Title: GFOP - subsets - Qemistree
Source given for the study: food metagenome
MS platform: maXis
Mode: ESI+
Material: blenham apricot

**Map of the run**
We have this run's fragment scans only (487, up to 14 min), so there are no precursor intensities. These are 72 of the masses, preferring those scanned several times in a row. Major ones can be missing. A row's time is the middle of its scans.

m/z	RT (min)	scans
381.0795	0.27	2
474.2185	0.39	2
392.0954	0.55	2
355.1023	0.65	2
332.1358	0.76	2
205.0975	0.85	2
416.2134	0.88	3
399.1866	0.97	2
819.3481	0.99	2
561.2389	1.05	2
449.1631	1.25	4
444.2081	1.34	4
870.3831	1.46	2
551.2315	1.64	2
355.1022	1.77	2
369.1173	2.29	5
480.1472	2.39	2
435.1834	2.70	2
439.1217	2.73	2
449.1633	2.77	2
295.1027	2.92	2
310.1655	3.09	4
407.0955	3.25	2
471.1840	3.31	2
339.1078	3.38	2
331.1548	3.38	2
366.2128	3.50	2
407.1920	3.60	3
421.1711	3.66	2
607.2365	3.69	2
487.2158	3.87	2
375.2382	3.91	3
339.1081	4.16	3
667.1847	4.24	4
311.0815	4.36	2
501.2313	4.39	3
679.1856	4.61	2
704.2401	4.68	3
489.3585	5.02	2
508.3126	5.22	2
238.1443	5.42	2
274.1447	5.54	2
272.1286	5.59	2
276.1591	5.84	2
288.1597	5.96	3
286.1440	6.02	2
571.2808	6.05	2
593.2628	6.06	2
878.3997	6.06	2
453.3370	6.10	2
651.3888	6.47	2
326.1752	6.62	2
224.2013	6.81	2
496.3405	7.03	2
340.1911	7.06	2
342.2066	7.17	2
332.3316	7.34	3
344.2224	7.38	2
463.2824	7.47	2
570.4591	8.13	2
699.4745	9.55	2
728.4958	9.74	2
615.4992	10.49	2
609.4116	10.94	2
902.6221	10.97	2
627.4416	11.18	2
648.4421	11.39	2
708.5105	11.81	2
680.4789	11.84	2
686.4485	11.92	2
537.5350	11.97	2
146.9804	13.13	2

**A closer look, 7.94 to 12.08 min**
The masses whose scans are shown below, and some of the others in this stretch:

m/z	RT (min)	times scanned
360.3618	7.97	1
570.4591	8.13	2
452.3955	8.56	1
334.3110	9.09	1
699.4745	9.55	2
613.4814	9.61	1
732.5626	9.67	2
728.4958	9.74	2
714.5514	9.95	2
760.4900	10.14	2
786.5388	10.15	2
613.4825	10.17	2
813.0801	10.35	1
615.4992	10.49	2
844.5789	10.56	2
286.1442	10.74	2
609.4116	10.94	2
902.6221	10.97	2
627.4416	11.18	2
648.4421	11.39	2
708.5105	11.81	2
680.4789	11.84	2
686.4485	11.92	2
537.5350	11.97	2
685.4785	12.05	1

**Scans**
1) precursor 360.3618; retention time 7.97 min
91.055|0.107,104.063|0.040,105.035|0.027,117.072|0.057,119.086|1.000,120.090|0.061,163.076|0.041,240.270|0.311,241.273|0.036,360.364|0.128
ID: [M]+ of C25H46N; a weak lead is (4-ethylphenyl)methyl-dimethyl-tetradecylazanium, CCCCCCCCCCCCCC[N+](C)(C)Cc1ccc(CC)cc1 or something close to it. Class: Benzene and substituted derivatives.
Assigned peaks:
  91.055: C7H7+
  119.086: C9H11+
  240.270: C16H34N+
  360.364: precursor

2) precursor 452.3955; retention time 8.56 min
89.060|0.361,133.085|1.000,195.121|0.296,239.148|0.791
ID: Best ion formula, uncertain: C24H54NO6+. This spectrum alone may not be enough to confirm it.

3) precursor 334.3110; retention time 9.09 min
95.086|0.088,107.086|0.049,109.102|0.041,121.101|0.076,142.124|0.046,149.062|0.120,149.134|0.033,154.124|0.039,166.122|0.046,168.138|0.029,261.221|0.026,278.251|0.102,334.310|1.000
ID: Best ion formula, uncertain: C22H40NO+.
Assigned peaks:
  95.086: C7H11+
  107.086: C8H11+
  109.102: C8H13+
  121.101: C9H13+
  142.124: C8H16NO+
  154.124: C9H16NO+
  166.122: C10H16NO+
  168.138: C10H18NO+
  334.310: precursor

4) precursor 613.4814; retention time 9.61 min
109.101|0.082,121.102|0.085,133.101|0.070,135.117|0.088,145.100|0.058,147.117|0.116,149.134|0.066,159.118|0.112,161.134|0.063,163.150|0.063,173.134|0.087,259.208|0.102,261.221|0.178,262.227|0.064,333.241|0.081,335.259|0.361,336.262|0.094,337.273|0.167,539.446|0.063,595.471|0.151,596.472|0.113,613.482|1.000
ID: Likely formula C39H64O5 ([M+H]+, ion C39H65O5+).

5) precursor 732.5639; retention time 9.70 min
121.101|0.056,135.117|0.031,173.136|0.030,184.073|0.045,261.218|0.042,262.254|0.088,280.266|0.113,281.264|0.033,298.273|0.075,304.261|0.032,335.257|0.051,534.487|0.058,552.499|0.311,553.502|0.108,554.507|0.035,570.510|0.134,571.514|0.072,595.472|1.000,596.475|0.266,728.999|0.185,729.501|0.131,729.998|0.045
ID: Composition C40H78NO10+; not identified further. This scan alone may not settle the call. Much of the strong signal is not assigned to this ion.

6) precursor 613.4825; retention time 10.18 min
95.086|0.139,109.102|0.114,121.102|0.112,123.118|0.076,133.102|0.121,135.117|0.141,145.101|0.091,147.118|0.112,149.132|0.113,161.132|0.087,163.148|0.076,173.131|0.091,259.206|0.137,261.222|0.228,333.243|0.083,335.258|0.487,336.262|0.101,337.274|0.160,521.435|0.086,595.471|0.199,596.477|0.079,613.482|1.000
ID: Likely formula C39H64O5 ([M+H]+, ion C39H65O5+). Class: Glycerolipids.
Assigned peaks:
  95.086: C7H11+
  109.102: C8H13+
  121.102: C9H13+
  123.118: C9H15+
  133.102: C10H13+
  135.117: C10H15+
  145.101: C11H13+
  147.118: C11H15+
  163.148: C12H19+
  259.206: C18H27O+
  261.222: C18H29O+
  333.243: C21H33O3+
  335.258: C21H35O3+
  337.274: C21H37O3+
  613.482: precursor

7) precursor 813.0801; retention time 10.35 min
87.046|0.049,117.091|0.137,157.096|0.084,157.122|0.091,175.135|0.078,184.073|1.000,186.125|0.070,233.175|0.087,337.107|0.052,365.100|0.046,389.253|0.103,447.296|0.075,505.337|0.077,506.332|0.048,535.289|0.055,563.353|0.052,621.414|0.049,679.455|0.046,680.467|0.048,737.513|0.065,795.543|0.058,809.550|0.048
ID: Low-mass fragments fit 157.122 C9H17O2+, 117.091 C6H13O2+.

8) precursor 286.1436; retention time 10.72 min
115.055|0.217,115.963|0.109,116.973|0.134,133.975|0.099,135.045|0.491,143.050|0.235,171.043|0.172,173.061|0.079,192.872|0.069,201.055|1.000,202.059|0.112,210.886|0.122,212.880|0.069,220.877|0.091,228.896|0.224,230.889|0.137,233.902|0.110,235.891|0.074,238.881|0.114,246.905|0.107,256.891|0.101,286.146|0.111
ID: Composition C17H20NO3+; not identified further. Class: Benzodioxoles.
Assigned peaks:
  115.055: C9H7+
  135.045: C8H7O2+
  143.050: C10H7O+
  201.055: C12H9O3+ (loss of C5H11N)
  286.146: precursor

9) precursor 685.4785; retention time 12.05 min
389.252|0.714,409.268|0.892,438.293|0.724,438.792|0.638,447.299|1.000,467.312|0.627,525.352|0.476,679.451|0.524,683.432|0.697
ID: Best ion formula, uncertain: C38H70O8P+. This ion alone may not settle the call.

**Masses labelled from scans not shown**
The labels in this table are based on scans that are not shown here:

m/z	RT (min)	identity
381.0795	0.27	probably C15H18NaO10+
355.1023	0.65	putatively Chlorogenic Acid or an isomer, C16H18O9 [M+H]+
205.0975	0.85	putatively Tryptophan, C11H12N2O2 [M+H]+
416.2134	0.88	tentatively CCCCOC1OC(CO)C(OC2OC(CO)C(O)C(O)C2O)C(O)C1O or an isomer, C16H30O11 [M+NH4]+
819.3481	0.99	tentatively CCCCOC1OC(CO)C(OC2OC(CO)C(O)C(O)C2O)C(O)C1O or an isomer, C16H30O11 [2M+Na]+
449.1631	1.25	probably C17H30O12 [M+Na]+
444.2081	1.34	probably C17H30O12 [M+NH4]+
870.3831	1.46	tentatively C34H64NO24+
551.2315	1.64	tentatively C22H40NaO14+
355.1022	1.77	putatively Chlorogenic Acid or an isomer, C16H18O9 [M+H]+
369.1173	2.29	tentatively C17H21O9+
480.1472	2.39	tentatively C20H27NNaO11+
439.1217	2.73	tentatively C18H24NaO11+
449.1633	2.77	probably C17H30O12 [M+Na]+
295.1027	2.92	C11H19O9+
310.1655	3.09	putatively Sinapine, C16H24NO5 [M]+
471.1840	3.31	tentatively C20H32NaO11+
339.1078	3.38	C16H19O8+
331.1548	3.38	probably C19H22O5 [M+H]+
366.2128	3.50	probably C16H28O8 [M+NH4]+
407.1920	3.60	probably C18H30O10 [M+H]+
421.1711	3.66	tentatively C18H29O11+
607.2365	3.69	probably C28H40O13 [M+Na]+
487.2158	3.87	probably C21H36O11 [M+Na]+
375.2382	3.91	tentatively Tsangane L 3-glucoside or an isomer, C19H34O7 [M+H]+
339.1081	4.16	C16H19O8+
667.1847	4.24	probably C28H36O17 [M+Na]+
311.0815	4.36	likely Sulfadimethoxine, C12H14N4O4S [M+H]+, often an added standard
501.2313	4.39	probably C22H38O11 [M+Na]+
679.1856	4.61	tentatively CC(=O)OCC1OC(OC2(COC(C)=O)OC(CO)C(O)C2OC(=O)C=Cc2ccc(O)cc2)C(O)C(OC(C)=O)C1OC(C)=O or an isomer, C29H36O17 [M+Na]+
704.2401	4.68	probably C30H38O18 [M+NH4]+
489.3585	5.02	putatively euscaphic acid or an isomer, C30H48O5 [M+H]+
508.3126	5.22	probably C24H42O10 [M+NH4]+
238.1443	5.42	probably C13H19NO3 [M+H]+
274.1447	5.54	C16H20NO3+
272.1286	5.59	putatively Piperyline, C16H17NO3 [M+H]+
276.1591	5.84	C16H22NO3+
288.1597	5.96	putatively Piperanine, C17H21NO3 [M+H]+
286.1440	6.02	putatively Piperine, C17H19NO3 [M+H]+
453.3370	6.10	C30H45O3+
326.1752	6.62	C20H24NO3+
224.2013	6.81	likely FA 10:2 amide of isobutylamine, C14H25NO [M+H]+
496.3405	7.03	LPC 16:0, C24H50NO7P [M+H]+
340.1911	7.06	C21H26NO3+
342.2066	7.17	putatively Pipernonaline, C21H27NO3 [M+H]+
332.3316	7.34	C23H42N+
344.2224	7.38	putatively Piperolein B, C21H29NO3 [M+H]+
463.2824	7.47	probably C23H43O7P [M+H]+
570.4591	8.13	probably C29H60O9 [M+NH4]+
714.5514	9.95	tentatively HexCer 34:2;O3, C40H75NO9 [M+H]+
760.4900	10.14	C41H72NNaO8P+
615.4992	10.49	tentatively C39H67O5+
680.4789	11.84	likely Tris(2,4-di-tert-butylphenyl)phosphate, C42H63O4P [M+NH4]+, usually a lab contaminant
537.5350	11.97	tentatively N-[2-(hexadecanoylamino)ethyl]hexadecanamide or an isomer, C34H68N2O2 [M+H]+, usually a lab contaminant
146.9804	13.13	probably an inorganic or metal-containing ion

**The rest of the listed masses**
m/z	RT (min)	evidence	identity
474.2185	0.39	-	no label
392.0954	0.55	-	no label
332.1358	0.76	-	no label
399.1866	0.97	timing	probably [M+H]+ of the molecule that gives 416.2134 (tentatively CCCCOC1OC(CO)C(OC2OC(CO)C(O)C(O)C2O)C(O)C1O or an isomer)
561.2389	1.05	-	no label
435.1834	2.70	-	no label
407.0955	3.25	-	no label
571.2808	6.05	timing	probably [2M+H]+ of the molecule that gives 286.1440 (putatively Piperine)
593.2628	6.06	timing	probably [2M+Na]+ of the molecule that gives 286.1440 (putatively Piperine)
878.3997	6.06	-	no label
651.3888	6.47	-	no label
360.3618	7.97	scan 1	tentatively (4-ethylphenyl)methyl-dimethyl-tetradecylazanium or an isomer, C25H46N [M]+, usually a lab contaminant
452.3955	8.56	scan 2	tentatively C24H54NO6+
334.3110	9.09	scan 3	tentatively C22H40NO+
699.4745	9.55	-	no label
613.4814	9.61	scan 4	probably C39H64O5 [M+H]+
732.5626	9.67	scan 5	probably C40H78NO10+ (the spectrum may be mixed)
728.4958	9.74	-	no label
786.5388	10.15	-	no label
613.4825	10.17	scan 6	probably C39H64O5 [M+H]+
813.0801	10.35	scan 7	no label
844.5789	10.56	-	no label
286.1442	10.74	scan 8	C17H20NO3+
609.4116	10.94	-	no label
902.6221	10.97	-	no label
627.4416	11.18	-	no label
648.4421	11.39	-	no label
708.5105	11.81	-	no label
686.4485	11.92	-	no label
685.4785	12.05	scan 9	tentatively C38H70O8P+

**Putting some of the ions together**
- At 0.88 min, 2 masses probably come from one molecule, tentatively CCCCOC1OC(CO)C(OC2OC(CO)C(O)C(O)C2O)C(O)C1O or an isomer (C16H30O11): 416.2134 [M+NH4]+ and 399.1866 [M+H]+.
- At 6.02 min, 3 masses probably come from one molecule, putatively Piperine (C17H19NO3): 286.1440 [M+H]+, 571.2808 [2M+H]+ and 593.2628 [2M+Na]+.